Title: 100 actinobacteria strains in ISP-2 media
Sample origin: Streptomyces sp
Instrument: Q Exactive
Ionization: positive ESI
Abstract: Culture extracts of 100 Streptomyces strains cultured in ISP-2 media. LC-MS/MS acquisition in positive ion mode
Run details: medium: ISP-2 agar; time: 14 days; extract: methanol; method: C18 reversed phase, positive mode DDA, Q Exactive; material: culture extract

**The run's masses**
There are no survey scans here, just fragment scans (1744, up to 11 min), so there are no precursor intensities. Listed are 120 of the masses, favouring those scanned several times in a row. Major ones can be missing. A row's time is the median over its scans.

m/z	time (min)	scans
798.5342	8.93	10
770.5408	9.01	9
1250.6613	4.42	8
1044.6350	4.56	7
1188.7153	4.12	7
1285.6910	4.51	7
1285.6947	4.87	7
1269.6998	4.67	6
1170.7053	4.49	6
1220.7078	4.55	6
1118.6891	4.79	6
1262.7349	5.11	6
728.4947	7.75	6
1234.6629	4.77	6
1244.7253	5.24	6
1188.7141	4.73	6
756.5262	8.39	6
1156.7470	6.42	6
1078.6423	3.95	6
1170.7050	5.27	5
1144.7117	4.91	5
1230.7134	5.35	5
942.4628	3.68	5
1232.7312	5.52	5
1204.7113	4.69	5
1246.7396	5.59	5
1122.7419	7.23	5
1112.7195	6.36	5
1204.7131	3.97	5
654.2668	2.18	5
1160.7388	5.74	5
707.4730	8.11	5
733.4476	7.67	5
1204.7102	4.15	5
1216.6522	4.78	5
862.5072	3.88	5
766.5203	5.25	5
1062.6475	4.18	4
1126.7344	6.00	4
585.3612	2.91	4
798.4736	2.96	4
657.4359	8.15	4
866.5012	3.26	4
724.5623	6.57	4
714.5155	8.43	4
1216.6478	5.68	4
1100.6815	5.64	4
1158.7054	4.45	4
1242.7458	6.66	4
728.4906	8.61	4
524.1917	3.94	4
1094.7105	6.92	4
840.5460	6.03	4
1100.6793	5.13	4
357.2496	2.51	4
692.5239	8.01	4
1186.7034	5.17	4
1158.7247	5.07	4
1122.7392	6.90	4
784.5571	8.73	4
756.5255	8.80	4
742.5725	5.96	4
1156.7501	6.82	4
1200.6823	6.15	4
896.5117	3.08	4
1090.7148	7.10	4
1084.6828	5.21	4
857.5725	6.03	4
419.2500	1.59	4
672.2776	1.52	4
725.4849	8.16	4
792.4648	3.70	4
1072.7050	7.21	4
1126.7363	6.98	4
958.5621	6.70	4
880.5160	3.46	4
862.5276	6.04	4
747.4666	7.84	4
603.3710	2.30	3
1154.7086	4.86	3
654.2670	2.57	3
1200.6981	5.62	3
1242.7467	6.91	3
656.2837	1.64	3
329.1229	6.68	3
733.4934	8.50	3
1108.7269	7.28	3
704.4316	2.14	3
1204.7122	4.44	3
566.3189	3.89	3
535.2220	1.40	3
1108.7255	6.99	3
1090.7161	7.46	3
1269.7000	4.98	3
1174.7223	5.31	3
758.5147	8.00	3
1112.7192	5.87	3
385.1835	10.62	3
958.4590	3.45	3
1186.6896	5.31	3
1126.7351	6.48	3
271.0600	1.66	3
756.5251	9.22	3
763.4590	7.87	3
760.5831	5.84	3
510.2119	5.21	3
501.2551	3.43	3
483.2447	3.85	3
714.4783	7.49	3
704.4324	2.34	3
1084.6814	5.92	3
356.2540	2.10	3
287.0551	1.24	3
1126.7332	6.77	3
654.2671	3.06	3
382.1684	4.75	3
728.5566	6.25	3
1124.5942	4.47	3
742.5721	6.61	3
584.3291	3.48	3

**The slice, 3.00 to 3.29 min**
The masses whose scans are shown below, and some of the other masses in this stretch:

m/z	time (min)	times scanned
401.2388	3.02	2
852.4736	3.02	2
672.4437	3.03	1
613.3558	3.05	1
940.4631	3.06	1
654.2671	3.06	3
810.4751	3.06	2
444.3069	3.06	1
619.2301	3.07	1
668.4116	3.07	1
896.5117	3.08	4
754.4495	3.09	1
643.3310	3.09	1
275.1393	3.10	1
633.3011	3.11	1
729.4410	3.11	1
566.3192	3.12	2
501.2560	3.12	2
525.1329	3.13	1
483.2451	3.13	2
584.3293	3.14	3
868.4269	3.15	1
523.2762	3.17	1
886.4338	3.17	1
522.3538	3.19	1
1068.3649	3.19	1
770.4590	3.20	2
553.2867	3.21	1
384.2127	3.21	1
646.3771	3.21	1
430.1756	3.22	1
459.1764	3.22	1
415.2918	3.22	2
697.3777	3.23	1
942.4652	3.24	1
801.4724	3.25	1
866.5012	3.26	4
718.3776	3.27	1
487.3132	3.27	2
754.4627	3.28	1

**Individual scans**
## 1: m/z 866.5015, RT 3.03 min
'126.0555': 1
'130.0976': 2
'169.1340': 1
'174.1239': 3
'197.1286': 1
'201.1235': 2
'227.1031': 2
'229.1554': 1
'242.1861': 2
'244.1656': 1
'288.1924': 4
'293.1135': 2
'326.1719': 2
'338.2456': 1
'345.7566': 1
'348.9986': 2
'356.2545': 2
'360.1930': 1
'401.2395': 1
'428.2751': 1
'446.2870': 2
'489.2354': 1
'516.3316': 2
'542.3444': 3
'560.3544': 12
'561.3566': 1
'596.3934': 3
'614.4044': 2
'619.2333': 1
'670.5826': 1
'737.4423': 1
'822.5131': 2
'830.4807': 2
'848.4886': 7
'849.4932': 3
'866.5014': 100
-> Best ion formula, uncertain: C47H73NNaO12+.
Peaks: 126.0555 C6H8NO2+; 229.1554 C14H22NaO+; 288.1924 C16H27NNaO2+; 326.1719 C18H25NNaO3+; 338.2456 C21H33NNaO+; 360.1930 C22H27NNaO2+; 401.2395 C17H37O10+; 446.2870 C24H41NNaO5+; 489.2354 C26H35NO8+•; 542.3444 C30H49NNaO6+; 560.3544 C30H51NNaO7+; 737.4423 C38H66NaO12+; 822.5131 C46H73NNaO10+; 866.5014 C47H73NNaO12+ precursor

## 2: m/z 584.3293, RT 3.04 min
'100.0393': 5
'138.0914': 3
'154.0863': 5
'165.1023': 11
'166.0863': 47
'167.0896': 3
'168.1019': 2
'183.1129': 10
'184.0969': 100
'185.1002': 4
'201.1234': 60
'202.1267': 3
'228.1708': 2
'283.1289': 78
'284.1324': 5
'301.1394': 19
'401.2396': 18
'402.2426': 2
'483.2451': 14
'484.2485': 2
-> Likely formula C27H45N5O9 ([M+H]+, ion C27H46N5O9+).
Peaks: 100.0393 C4H6NO2+; 154.0863 C8H12NO2+; 165.1023 C9H13N2O+; 166.0863 C9H12NO2+; 183.1129 C9H15N2O2+; 184.0969 C9H14NO3+; 201.1234 C9H17N2O3+; 283.1289 C13H19N2O5+; 301.1394 C13H21N2O6+; 401.2396 C18H33N4O6+; 483.2451 C22H35N4O8+

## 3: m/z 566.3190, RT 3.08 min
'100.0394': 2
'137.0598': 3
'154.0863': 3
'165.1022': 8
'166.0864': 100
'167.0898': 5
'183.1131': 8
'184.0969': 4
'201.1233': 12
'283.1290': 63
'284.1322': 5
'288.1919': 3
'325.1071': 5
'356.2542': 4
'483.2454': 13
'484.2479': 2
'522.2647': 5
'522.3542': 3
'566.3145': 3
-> Best ion formula, uncertain: C27H44N5O8+. This ion alone may not settle the call.
Peaks: 165.1022 C9H13N2O+; 166.0864 C9H12NO2+; 183.1131 C9H15N2O2+; 201.1233 C9H17N2O3+; 283.1290 C13H19N2O5+; 356.2542 C18H34N3O4+; 483.2454 C22H35N4O8+; 566.3145 C27H44N5O8+ precursor

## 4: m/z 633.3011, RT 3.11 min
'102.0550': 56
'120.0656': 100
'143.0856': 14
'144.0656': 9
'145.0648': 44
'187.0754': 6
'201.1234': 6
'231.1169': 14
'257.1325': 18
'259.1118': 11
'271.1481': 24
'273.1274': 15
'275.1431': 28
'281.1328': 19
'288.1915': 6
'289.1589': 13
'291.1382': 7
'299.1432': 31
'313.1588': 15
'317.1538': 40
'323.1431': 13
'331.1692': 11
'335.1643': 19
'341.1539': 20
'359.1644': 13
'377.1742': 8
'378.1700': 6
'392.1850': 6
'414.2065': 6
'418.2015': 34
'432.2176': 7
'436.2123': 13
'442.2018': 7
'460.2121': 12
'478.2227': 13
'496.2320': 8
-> Fragments with one fitting formula: 144.0656 C6H10NO3+, 143.0856 C11H11+, 120.0656 C4H10NO3+, 102.0550 C4H8NO2+.

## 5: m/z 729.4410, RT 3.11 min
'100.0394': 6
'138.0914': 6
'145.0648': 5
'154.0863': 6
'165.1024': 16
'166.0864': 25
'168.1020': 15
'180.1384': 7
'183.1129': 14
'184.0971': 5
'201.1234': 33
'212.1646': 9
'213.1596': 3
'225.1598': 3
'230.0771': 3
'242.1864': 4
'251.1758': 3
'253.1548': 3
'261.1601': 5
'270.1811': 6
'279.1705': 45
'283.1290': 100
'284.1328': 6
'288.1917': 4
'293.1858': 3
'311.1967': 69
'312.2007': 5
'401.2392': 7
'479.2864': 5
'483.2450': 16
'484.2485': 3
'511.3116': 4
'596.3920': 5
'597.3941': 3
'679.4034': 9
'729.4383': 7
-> Fragments with one fitting formula: 166.0864 C9H12NO2+, 165.1024 C9H13N2O+, 154.0863 C8H12NO2+, 138.0914 C8H12NO+, 100.0394 C4H6NO2+. Candidate ion formulas, none certain: C37H62N4NaO9+ 0.14.

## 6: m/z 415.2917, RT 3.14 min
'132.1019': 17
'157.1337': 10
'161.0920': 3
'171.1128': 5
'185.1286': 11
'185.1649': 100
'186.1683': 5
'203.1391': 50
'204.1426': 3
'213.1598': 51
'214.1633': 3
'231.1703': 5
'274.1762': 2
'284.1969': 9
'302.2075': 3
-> Likely formula C20H38N4O5 ([M+H]+, ion C20H39N4O5+). Class: Polypeptides.
Possible structures for C20H38N4O5 [M+H]+ (probability): 0.04 CC(C)CC(NC(=O)C(C)NC(=O)C(CC(C)C)NC(=O)C(N)C(C)C)C(=O)O; 0.03 CCC(C)C(N)C(=O)NC(C(=O)NC(C)C(=O)NC(CC(C)C)C(=O)O)C(C)C (in silico); 0.03 CC(C)CC(N)C(=O)NC(C(=O)NC(C)C(=O)NC(CC(C)C)C(=O)O)C(C)C (in silico); 0.03 CCC(C)C(N)C(=O)NC(C(=O)NC(C)C(=O)NC(C(=O)O)C(C)CC)C(C)C (in silico); 0.87 none of these
Peaks: 132.1019 C6H14NO2+; 157.1337 C8H17N2O+; 171.1128 C8H15N2O2+; 185.1286 C9H17N2O2+; 185.1649 C10H21N2O+; 203.1391 C9H19N2O3+; 213.1598 C11H21N2O2+; 231.1703 C11H23N2O3+; 284.1969 C14H26N3O3+

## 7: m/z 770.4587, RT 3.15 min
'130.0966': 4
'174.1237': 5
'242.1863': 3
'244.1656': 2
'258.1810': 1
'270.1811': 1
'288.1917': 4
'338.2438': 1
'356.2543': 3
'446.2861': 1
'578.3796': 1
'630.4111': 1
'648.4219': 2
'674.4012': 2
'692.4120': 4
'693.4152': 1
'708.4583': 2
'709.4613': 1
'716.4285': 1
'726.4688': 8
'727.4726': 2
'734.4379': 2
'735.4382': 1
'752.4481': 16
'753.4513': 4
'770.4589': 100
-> Precursor loses H2O to 752.4481, 2 H2O to 734.4379, CO2 to 726.4688, C6H6 to 692.4120. Fragments with one fitting formula: 174.1237 C7H16N3O2+.

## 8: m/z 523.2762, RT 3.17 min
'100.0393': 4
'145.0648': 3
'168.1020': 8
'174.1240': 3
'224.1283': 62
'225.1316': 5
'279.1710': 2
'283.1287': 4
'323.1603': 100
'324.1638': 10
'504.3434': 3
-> Candidate ion formulas, none certain: C25H39N4O8+ 0.12.

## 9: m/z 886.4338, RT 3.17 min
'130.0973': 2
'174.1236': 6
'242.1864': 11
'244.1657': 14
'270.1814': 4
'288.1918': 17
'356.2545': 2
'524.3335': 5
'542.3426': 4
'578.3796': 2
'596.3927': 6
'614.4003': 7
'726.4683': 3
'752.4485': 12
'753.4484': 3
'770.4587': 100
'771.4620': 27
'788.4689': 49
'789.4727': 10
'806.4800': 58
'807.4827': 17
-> Best ion formula, uncertain: C41H60N9O13+. This ion alone may not settle the call. Much of the strong signal is not assigned to this ion.

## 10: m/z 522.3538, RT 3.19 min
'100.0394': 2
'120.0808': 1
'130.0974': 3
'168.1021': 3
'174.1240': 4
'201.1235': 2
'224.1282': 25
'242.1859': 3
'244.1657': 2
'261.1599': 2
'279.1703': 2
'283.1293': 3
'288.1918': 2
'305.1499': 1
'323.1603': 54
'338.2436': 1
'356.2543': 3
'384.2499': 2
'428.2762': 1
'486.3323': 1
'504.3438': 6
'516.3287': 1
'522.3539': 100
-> Best ion formula, uncertain: C28H48N3O6+.
Peaks: 130.0974 C5H12N3O+; 168.1021 C9H14NO2+; 174.1240 C7H16N3O2+; 224.1282 C12H18NO3+; 242.1859 C12H24N3O2+; 283.1293 C13H19N2O5+; 288.1918 C13H26N3O4+; 323.1603 C16H23N2O5+; 356.2543 C18H34N3O4+; 504.3438 C28H46N3O5+; 522.3539 C28H48N3O6+ precursor

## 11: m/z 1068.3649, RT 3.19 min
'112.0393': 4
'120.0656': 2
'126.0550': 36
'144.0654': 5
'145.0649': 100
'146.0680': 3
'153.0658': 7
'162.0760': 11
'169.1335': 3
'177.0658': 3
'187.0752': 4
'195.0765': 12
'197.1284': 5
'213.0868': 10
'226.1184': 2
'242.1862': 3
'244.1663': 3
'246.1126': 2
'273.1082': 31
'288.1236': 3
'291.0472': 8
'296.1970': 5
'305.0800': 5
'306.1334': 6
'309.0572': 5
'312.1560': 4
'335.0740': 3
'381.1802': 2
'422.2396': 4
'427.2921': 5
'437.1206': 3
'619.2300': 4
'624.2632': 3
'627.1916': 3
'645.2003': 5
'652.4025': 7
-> Fragments with one fitting formula: 162.0760 C6H12NO4+, 153.0658 C7H9N2O2+, 126.0550 C6H8NO2+.

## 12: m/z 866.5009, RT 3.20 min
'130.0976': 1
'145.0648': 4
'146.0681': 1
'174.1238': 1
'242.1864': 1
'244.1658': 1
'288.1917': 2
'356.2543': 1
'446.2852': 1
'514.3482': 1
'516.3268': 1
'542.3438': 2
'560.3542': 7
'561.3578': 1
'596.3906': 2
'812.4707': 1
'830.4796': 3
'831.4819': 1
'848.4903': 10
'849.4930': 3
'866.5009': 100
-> Precursor loses H2O to 848.4903, 2 H2O to 830.4796. Fragments with one fitting formula: 174.1238 C7H16N3O2+, 130.0976 C5H12N3O+.

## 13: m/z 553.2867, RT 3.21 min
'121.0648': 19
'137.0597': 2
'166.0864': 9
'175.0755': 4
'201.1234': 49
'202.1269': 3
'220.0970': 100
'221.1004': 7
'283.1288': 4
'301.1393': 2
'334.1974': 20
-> Fragments with one fitting formula: 166.0864 C9H12NO2+, 121.0648 C8H9O+. Candidate ion formulas, none certain: C26H41N4O9+ 0.32.

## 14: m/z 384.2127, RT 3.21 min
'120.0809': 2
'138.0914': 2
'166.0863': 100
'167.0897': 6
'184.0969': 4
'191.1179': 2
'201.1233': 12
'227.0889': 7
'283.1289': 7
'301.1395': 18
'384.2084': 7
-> Best ion formula, uncertain: C18H30N3O6+.
Peaks: 166.0863 C9H12NO2+; 201.1233 C9H17N2O3+; 283.1289 C13H19N2O5+; 301.1395 C13H21N2O6+; 384.2084 C18H30N3O6+ precursor

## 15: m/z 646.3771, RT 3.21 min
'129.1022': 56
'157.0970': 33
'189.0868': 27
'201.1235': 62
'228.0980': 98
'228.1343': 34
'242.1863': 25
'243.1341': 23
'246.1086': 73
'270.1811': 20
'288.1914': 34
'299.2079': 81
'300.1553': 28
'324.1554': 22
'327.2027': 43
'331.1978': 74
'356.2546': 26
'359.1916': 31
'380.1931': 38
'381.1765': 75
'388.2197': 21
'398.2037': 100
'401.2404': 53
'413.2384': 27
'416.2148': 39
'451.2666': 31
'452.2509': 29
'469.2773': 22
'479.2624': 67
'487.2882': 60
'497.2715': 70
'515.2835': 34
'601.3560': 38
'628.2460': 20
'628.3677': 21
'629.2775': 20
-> Precursor loses H2O to 628.3677, CH3NO to 601.3560. Fragments with one fitting formula: 157.0970 C7H13N2O2+, 129.1022 C6H13N2O+. Candidate ion formulas, none certain: C28H52N7O10+ 0.48.

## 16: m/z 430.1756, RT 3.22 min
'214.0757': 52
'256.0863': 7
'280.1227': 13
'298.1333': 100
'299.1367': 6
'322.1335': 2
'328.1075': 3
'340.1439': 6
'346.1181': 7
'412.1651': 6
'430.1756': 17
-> Precursor loses C5H8O4 to 298.1333.

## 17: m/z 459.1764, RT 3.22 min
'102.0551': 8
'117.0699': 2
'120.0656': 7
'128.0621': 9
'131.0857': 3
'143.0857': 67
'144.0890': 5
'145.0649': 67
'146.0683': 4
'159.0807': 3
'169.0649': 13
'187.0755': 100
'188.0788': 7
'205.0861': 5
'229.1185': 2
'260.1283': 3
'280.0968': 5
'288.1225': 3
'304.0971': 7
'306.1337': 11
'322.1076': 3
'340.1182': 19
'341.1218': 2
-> Candidate ion formulas, none certain: C23H27N2O8+ 0.80. If right, neutral C23H26N2O8, [M+H]+. If C23H27N2O8+: fragments: 340.1182 C19H18NO5+, 306.1337 C16H20NO5+, 280.0968 C17H14NO3+, 205.0861 C12H13O3+, 187.0755 C12H11O2+, 169.0649 C12H9O+, 145.0649 C10H9O+, 143.0857 C11H11+, 120.0656 C4H10NO3+, 102.0551 C4H8NO2+.

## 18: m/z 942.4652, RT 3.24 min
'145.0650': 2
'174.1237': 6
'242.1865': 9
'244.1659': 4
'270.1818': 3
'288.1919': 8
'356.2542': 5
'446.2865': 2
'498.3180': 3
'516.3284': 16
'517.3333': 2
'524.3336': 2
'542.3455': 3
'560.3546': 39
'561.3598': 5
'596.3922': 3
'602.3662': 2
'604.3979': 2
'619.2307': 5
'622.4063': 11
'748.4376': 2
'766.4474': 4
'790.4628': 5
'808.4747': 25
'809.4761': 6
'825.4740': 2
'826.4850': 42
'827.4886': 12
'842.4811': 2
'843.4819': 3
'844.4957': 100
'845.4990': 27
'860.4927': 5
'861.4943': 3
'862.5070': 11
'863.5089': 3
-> Precursor loses SO3 to 862.5070. Fragments with one fitting formula: 174.1237 C7H16N3O2+.

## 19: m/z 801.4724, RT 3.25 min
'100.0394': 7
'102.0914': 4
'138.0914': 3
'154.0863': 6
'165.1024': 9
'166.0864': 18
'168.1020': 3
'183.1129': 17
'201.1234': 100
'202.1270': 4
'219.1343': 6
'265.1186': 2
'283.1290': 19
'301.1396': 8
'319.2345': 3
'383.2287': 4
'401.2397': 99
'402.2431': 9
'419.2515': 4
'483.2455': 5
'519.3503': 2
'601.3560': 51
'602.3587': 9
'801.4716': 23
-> Best ion formula, uncertain: C36H65N8O12+.
Peaks: 100.0394 C4H6NO2+; 102.0914 C5H12NO+; 154.0863 C8H12NO2+; 165.1024 C9H13N2O+; 166.0864 C9H12NO2+; 183.1129 C9H15N2O2+; 201.1234 C9H17N2O3+; 219.1343 C9H19N2O4+; 283.1290 C13H19N2O5+; 301.1396 C13H21N2O6+; 801.4716 C36H65N8O12+ precursor

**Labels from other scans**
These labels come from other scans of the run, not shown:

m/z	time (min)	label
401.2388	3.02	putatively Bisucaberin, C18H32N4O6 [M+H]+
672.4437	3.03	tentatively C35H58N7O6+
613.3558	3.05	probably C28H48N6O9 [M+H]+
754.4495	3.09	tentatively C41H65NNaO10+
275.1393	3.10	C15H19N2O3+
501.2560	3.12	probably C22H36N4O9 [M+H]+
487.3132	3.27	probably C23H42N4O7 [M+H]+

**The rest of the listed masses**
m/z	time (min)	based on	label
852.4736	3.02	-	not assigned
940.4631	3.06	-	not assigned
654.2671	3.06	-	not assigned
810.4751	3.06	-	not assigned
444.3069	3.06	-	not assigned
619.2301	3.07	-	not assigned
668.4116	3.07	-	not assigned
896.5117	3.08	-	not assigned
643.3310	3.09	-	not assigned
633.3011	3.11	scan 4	not assigned
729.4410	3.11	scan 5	not assigned
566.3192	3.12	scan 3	tentatively C27H44N5O8+
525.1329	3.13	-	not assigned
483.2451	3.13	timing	probably [M+H-H2O]+ of the molecule that gives 501.2560 (C22H36N4O9)
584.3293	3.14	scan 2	probably C27H45N5O9 [M+H]+
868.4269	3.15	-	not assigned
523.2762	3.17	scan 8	not assigned
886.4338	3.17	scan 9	tentatively C41H60N9O13+ (the spectrum may be mixed)
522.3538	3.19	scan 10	tentatively C28H48N3O6+
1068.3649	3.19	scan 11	not assigned
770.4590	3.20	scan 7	not assigned
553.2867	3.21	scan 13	not assigned
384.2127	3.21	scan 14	tentatively C18H30N3O6+
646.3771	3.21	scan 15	not assigned
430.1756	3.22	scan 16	not assigned
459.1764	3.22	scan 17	not assigned
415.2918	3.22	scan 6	probably C20H38N4O5 [M+H]+
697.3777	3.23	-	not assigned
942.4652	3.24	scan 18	not assigned
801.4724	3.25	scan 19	tentatively C36H65N8O12+
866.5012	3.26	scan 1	tentatively C47H73NNaO12+
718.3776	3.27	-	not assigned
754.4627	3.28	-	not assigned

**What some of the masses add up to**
- At 3.12 min, 2 masses probably come from one molecule, C22H36N4O9: 501.2560 [M+H]+ and 483.2451 [M+H-H2O]+.